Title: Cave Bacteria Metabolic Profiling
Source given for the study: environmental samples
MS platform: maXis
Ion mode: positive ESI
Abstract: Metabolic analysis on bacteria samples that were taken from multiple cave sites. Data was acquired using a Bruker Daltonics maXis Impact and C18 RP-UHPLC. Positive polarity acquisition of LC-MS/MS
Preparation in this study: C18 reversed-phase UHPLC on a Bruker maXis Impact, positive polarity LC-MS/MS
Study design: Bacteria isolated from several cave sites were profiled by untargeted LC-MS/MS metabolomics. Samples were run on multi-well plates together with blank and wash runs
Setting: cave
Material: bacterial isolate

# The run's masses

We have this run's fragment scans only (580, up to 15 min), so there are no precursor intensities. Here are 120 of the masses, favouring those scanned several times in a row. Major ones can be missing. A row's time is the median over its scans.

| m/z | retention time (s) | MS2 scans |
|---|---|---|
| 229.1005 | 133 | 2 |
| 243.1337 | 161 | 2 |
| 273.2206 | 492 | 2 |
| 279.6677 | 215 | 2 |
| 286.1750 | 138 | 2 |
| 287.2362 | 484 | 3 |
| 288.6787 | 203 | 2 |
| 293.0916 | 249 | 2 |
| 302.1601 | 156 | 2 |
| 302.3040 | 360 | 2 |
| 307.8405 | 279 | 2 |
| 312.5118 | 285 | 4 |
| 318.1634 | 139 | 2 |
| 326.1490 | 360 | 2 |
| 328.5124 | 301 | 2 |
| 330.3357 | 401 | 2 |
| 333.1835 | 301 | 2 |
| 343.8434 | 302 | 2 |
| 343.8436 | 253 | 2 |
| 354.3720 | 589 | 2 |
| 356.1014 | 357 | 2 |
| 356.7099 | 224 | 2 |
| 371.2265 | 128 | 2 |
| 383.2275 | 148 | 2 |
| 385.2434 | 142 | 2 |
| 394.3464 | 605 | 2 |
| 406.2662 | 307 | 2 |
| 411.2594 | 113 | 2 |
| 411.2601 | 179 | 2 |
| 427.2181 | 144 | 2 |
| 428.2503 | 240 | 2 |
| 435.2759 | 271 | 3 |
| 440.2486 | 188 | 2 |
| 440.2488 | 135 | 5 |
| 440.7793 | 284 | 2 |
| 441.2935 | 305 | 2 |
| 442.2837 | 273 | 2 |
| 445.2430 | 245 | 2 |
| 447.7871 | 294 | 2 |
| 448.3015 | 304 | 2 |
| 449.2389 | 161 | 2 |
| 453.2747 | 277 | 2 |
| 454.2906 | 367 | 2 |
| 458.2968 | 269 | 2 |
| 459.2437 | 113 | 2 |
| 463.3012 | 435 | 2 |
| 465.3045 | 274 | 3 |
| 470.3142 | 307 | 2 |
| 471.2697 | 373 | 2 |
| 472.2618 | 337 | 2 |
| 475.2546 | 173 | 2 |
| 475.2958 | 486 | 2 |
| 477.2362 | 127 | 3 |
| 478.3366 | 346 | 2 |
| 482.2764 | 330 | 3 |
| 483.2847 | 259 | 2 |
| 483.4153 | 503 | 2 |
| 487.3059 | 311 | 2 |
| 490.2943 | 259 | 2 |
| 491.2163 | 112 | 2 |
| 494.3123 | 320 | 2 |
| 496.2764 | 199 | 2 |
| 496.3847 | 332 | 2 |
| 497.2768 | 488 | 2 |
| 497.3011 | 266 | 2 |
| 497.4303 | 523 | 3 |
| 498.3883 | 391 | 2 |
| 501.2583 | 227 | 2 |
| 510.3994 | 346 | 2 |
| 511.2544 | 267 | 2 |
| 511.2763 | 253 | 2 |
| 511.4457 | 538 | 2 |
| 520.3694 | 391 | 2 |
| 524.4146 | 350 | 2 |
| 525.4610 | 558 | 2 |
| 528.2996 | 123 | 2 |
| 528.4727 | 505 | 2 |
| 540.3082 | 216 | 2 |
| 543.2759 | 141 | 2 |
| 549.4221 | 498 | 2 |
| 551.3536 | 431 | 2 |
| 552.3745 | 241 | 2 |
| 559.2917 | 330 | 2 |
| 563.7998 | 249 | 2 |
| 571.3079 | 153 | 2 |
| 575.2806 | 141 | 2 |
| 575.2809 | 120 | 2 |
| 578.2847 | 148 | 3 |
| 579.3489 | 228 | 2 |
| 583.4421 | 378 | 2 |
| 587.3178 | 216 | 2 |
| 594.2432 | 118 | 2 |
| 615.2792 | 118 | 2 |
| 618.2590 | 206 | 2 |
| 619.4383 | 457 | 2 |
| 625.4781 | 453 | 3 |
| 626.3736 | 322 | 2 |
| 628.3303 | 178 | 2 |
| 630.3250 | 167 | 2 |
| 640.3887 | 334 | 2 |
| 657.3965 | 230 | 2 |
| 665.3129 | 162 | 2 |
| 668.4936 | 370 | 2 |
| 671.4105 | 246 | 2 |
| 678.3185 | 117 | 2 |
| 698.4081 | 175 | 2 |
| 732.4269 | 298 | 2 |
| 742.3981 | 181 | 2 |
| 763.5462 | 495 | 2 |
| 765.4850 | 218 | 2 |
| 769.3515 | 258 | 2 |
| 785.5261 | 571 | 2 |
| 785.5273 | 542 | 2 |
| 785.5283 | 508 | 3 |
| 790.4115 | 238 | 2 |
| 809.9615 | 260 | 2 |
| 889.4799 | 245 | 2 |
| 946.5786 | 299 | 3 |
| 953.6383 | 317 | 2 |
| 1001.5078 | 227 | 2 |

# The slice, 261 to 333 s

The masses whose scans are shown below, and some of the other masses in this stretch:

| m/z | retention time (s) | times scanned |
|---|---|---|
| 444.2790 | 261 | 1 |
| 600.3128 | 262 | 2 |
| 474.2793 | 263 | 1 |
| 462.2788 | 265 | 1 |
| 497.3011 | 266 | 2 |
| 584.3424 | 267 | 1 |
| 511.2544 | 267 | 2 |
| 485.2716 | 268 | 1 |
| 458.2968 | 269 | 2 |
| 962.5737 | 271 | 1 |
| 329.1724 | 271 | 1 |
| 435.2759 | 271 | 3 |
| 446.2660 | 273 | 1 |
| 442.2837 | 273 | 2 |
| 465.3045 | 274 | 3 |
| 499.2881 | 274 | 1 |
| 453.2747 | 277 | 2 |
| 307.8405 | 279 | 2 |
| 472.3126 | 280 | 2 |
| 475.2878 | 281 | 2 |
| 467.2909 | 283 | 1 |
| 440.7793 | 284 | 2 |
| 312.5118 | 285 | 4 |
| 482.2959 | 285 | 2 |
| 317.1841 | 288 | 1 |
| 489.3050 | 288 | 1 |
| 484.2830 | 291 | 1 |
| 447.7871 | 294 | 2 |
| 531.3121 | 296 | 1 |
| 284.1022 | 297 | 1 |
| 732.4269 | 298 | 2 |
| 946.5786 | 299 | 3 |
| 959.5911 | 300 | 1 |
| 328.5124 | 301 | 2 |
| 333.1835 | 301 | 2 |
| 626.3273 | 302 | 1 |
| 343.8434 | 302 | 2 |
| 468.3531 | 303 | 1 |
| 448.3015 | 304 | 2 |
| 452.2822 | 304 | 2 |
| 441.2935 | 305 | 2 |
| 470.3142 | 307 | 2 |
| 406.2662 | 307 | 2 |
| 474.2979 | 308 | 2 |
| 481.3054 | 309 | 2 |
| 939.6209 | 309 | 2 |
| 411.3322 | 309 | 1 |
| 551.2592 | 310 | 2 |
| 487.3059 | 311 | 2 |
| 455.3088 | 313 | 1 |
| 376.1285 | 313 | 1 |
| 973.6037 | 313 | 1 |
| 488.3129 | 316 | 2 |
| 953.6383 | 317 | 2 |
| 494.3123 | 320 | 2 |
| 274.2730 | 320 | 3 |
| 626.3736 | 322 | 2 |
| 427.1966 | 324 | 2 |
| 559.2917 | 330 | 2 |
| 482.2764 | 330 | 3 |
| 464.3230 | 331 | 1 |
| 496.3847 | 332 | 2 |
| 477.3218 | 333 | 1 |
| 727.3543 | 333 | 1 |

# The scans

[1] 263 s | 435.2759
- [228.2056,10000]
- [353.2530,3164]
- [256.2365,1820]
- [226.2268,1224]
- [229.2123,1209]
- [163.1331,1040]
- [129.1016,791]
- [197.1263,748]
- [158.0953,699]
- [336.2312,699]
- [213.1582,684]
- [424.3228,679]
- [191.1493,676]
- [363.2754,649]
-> Formula: undetermined. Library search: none.

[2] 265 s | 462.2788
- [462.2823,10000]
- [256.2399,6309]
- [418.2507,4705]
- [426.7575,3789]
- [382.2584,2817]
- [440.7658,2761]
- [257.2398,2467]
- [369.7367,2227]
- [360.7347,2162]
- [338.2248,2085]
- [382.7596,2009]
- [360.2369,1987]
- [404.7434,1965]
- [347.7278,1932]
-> Formula: undetermined. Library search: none.

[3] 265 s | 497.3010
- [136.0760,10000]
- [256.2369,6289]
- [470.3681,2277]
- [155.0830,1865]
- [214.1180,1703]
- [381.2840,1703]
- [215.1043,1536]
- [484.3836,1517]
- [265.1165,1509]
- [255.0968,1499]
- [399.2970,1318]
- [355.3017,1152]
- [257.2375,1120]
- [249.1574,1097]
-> Formula candidates: C29H41N2O5+, score 0.10. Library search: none.

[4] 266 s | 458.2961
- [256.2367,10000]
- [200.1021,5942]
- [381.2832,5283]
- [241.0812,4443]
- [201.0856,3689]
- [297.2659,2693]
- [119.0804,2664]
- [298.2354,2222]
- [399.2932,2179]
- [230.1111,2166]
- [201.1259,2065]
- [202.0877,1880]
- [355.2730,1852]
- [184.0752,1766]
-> Formula: undetermined. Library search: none.

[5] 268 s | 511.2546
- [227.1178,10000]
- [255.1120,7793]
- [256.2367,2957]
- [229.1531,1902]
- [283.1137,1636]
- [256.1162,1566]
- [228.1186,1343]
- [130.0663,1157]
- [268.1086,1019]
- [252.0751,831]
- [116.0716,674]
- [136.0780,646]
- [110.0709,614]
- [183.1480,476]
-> Likely formula C27H34N4O6 ([M+H]+, ion C27H35N4O6+). A better scan would help confirm this.
Peak assignments: 268.1086 C15H14N3O2+ | 252.0751 C14H10N3O2+ | 229.1531 C11H21N2O3+ | 227.1178 C14H15N2O+ | 183.1480 C10H19N2O+ | 130.0663 C9H8N+ | 116.0716 C5H10NO2+ | 110.0709 C5H8N3+

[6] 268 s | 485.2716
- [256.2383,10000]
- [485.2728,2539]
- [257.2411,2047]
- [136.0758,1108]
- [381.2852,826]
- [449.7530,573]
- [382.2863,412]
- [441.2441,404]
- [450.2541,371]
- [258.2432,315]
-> Tentative composition C26H37N4O5+. A better scan would help confirm this.
Peak assignments: 485.2728 precursor | 256.2383 C14H30N3O+ | 136.0758 C8H10NO+

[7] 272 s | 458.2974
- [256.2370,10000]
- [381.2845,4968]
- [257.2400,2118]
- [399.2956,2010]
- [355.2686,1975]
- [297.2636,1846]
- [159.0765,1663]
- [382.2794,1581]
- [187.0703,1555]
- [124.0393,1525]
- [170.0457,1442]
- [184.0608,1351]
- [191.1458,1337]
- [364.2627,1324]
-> Tentative composition C21H40N5O6+. This spectrum alone may not be enough to confirm it.
Peak assignments: 399.2956 C20H39N4O4+ (CHNO2 lost) | 382.2794 C19H36N5O3+ (C2H4O3 lost) | 381.2845 C20H37N4O3+ (CH3NO3 lost) | 364.2627 C20H34N3O3+ (CH6N2O3 lost) | 355.2686 C18H35N4O3+ (C3H5NO3 lost) | 297.2636 C16H33N4O+ (C5H7NO5 lost) | 256.2370 C14H30N3O+ | 187.0703 C7H11N2O4+ | 159.0765 C6H11N2O3+ | 124.0393 C6H6NO2+

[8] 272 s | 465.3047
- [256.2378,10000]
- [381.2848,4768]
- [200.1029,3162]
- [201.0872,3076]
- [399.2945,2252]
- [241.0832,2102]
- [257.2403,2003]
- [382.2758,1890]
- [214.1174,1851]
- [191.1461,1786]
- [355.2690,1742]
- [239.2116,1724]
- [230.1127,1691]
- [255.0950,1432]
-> Formula: undetermined. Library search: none.

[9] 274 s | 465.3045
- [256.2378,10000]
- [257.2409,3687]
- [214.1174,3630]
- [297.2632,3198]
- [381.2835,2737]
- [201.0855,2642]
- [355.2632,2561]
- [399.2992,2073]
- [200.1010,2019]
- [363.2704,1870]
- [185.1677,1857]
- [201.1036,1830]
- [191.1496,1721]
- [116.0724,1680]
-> Small ions: 116.0724 C5H10NO2+. Formula: undetermined. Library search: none.

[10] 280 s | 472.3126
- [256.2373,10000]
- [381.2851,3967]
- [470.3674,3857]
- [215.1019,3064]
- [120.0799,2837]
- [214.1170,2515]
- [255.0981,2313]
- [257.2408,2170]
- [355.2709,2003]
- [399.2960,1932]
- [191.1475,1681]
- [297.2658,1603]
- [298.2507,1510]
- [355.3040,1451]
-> Formula: undetermined. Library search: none.

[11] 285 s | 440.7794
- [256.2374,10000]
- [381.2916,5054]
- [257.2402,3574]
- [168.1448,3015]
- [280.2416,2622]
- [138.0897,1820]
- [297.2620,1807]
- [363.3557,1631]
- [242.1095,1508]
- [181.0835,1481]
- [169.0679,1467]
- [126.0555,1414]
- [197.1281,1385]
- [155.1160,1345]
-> Formula: undetermined. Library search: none.

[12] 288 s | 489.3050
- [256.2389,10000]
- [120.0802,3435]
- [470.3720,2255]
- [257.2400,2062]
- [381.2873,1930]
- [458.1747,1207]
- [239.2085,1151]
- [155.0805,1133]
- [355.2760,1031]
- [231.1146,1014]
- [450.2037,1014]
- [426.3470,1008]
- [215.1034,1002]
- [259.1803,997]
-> Formula: undetermined. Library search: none.

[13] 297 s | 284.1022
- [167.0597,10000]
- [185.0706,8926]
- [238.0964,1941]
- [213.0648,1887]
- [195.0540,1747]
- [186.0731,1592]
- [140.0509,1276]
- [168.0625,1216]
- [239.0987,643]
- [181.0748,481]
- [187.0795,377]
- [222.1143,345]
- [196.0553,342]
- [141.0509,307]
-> Tentatively 2-(9H-pyrido[3,4-b]indole-3-carbonylamino)propanoic acid, CC(NC(=O)c1cc2c(cn1)[nH]c1ccccc12)C(=O)O (C15H13N3O3, [M+H]+). Class: Indoles and derivatives.
Candidates for C15H13N3O3 [M+H]+, with the chance of each: 2-(9H-pyrido[3,4-b]indole-3-carbonylamino)propanoic acid, CC(NC(=O)c1cc2c(cn1)[nH]c1ccccc12)C(=O)O (51%) | CC(NC(=O)c1nccc2c1[nH]c1ccccc12)C(=O)O (in silico) (8%) | none of these (41%)
Peak assignments: 238.0964 C14H12N3O+ (CH2O2 lost) | 213.0648 C12H9N2O2+ (C3H5NO lost) | 195.0540 C12H7N2O+ (C3H7NO2 lost) | 185.0706 C11H9N2O+ (C4H5NO2 lost) | 181.0748 C12H9N2+ (C3H5NO3 lost) | 167.0597 C11H7N2+ (C4H7NO3 lost) | 140.0509 C10H6N+ (C5H8N2O3 lost)

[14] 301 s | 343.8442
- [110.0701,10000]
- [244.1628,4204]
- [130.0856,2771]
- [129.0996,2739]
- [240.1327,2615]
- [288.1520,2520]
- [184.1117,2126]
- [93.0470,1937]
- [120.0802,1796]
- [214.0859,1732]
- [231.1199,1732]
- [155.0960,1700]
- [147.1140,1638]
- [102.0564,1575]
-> Small ions: 102.0564 C4H8NO2+. Formula: undetermined. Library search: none.

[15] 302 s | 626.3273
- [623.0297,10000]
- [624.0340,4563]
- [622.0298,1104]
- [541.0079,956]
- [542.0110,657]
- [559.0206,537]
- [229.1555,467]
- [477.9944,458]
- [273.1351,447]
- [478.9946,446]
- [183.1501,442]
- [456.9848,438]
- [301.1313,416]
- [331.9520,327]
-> Tentative composition C31H44N7O7+. Much of the strong signal is not assigned to this ion.

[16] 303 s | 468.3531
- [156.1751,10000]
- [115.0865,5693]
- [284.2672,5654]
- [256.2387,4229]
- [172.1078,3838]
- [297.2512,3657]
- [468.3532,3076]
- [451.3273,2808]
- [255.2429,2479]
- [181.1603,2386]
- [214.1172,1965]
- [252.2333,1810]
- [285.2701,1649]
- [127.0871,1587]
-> Tentative composition C24H46N5O4+.
Peak assignments: 468.3532 precursor | 451.3273 C24H43N4O4+ (NH3 lost) | 297.2512 C17H33N2O2+ (C7H13N3O2 lost) | 284.2672 C16H34N3O+ (C8H12N2O3 lost) | 256.2387 C14H30N3O+ | 255.2429 C15H31N2O+ | 252.2333 C16H30NO+ | 214.1172 C9H16N3O3+ | 181.1603 C12H21O+ | 172.1078 C7H14N3O2+ | 156.1751 C10H22N+ | 127.0871 C6H11N2O+ | 115.0865 C5H11N2O+

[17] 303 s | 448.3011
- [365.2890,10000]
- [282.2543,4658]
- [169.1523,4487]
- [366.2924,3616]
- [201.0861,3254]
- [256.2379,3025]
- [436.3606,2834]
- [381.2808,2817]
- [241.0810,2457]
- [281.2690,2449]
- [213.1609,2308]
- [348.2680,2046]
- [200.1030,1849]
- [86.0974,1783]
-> Small ions: 86.0974 C5H12N+. Formula: undetermined. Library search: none.

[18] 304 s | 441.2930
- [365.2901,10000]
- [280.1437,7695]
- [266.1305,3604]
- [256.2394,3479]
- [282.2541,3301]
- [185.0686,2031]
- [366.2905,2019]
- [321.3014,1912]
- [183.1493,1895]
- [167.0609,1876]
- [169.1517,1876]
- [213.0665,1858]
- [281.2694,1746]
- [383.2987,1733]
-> Formula: undetermined. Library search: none.

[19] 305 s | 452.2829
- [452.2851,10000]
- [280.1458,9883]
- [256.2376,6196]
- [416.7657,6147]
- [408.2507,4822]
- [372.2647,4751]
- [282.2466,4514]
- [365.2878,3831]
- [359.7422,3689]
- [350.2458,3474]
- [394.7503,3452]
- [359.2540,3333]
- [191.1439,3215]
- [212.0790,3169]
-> Formula: undetermined. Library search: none.

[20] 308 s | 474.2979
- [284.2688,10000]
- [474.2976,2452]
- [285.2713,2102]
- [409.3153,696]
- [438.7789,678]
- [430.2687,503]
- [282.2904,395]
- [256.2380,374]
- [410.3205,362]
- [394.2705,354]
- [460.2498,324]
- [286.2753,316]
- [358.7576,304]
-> Formula candidates: C24H45NO6P+, score 0.18. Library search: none.

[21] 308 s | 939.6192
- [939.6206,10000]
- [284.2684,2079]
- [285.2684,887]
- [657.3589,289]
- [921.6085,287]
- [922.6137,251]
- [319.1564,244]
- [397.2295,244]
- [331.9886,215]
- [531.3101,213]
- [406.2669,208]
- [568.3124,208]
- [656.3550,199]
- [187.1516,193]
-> Precursor loses H2O to 921.6085. Formula: undetermined. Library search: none.

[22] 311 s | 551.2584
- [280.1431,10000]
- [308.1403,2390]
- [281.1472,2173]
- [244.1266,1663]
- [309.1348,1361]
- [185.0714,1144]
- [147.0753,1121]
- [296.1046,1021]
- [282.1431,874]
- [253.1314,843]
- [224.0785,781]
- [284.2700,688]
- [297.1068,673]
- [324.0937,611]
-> Likely formula C28H34N6O6 ([M+H]+, ion C28H35N6O6+). Class: Carboxylic acids and derivatives. A better scan would help confirm this.
Peak assignments: 324.0937 C12H14N5O6+ | 224.0785 C8H10N5O3+ | 185.0714 C11H9N2O+

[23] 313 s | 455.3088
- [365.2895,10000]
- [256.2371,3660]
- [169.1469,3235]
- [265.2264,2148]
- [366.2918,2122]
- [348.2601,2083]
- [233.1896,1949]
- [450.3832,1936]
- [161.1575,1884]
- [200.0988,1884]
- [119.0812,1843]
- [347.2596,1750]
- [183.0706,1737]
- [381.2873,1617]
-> Formula: undetermined. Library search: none.

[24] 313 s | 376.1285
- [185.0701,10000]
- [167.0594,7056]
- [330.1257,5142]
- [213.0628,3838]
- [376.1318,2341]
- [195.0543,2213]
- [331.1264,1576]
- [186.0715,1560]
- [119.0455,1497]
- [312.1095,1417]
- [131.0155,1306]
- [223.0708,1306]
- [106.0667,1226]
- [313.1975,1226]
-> Likely formula C21H17N3O4 ([M+H]+, ion C21H18N3O4+). A better scan would help confirm this.
Candidates for C21H17N3O4 [M+H]+, with the chance of each: O=C(NC(Cc1ccc(O)cc1)C(=O)O)c1cc2c(cn1)[nH]c1ccccc12 (15%) | O=C(NC(Cc1ccc(O)cc1)C(=O)O)c1nccc2c1[nH]c1ccccc12 (in silico) (15%) | none of these (70%)
Peak assignments: 376.1318 precursor | 330.1257 C20H16N3O2+ (CH2O2 lost) | 223.0708 C10H11N2O4+ (C11H7N lost) | 195.0543 C12H7N2O+ (C9H11NO3 lost) | 185.0701 C11H9N2O+ (C10H9NO3 lost) | 167.0594 C11H7N2+ | 119.0455 C3H7N2O3+ | 106.0667 C7H8N+

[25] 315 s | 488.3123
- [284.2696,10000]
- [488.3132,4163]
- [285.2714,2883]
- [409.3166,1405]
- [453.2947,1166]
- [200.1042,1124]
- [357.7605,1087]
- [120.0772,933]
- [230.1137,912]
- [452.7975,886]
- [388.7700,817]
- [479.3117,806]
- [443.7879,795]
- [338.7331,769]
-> Formula candidates: C23H48NNaO6P+, score 0.18. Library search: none.

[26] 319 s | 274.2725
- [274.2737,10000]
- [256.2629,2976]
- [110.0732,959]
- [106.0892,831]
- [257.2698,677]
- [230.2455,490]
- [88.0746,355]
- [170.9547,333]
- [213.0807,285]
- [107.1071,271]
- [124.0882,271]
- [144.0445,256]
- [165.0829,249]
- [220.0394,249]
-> Tentative composition C16H36NO2+.
Candidates for C16H32O2 [M+NH4]+, with the chance of each: Palmitic acid, CCCCCCCCCCCCCCCC(=O)O (25%) | none of these (75%)
Peak assignments: 274.2737 precursor | 256.2629 C16H34NO+ (H2O lost) | 230.2455 C14H32NO+ (C2H4O lost) | 88.0746 C4H10NO+ (C12H26O lost)

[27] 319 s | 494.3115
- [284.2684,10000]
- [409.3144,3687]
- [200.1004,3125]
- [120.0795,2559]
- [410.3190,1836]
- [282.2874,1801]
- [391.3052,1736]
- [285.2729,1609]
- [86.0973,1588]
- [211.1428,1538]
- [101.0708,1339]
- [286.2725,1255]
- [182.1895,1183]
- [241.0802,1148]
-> Small ions: 101.0708 C4H9N2O+, 86.0973 C5H12N+. Formula: undetermined. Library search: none.

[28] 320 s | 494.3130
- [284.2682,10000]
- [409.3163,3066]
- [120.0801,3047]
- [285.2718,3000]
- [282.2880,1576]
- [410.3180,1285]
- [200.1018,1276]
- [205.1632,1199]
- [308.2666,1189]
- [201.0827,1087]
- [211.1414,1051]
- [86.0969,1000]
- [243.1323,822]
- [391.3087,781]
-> Small ions: 86.0969 C5H12N+. Formula: undetermined. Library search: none.

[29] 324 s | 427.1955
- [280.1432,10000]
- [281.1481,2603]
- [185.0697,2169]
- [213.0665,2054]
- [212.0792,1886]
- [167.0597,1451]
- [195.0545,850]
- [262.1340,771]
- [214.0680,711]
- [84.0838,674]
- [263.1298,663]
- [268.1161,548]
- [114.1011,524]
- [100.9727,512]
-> Likely formula C22H26N4O5 ([M+H]+, ion C22H27N4O5+). Class: Carboxylic acids and derivatives.
Peak assignments: 280.1432 C17H18N3O+ (C5H9NO4 lost) | 268.1161 C13H18NO5+ (C9H9N3 lost) | 262.1340 C17H16N3+ (C5H11NO5 lost) | 213.0665 C12H9N2O2+ | 195.0545 C12H7N2O+ | 185.0697 C11H9N2O+ | 167.0597 C11H7N2+ | 114.1011 C5H12N3+

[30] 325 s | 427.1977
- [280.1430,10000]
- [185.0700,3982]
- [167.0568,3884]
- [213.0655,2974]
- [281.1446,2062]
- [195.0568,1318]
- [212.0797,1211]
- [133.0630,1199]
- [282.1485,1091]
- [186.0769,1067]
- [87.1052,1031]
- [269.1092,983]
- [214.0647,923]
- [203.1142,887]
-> Tentative composition C22H27N4O5+.
Candidates for C22H26N4O5 [M+H]+, with the chance of each: CCC(C)C(NC(=O)c1cc2c(cn1)[nH]c1ccccc12)C(=O)NC(C(=O)O)C(C)O (10%) | CC(C)CC(NC(=O)c1cc2c(cn1)[nH]c1ccccc12)C(=O)NC(C(=O)O)C(C)O (9%) | none of these (81%)
Peak assignments: 280.1430 C17H18N3O+ (C5H9NO4 lost) | 269.1092 C19H13N2+ | 213.0655 C12H9N2O2+ | 203.1142 C7H15N4O3+ | 195.0568 C12H7N2O+ | 186.0769 C8H12NO4+ | 185.0700 C11H9N2O+ | 167.0568 C6H7N4O2+

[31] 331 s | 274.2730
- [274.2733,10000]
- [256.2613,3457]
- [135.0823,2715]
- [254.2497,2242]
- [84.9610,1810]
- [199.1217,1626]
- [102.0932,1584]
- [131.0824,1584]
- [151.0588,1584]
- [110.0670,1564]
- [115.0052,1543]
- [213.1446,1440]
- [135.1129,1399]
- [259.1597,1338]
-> Tentative composition C16H36NO2+. Much of the strong signal is not assigned to this ion.

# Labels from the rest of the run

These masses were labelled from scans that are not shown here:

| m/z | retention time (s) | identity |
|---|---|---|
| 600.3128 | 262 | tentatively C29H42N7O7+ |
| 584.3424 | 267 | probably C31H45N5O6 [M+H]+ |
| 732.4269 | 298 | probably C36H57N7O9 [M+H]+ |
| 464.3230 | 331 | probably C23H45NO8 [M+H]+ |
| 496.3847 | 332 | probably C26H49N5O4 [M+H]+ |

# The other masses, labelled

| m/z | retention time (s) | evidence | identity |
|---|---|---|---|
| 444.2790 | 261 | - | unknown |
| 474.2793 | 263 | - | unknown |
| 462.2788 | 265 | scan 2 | unknown |
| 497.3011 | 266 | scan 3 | unknown |
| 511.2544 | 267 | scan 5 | probably C27H34N4O6 [M+H]+ |
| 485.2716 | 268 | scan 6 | tentatively C26H37N4O5+ |
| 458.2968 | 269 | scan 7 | tentatively C21H40N5O6+ |
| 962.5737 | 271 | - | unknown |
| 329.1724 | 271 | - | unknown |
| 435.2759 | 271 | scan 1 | unknown |
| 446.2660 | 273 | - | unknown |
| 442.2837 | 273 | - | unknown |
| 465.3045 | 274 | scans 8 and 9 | unknown |
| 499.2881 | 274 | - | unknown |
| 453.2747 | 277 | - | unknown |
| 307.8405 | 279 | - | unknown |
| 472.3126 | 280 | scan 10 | unknown |
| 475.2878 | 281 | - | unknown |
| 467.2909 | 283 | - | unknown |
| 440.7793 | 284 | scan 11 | unknown |
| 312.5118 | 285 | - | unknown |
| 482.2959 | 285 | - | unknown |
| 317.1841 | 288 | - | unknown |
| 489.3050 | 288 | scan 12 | unknown |
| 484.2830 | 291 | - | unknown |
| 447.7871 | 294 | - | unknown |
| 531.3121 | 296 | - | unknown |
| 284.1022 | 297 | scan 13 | tentatively 2-(9H-pyrido[3,4-b]indole-3-carbonylamino)propanoic acid, C15H13N3O3 [M+H]+ |
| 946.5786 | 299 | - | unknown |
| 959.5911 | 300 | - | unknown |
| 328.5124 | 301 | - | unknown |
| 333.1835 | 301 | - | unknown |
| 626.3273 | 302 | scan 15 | tentatively C31H44N7O7+ (the spectrum may be mixed) |
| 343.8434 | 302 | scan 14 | unknown |
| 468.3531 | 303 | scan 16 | tentatively C24H46N5O4+ |
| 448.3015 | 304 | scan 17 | unknown |
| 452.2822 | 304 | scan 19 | unknown |
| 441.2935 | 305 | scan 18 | unknown |
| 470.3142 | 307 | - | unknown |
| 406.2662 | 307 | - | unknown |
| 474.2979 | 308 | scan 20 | unknown |
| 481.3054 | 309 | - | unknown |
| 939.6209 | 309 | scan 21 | unknown |
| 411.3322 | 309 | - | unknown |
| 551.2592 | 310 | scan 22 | probably C28H34N6O6 [M+H]+ |
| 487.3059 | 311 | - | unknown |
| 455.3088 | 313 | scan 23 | unknown |
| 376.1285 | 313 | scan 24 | probably C21H17N3O4 [M+H]+ |
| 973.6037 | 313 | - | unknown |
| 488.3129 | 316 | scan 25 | unknown |
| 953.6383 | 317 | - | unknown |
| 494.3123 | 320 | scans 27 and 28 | unknown |
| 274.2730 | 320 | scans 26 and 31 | tentatively C16H36NO2+ |
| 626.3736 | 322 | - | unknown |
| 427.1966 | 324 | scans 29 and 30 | probably C22H26N4O5 [M+H]+ |
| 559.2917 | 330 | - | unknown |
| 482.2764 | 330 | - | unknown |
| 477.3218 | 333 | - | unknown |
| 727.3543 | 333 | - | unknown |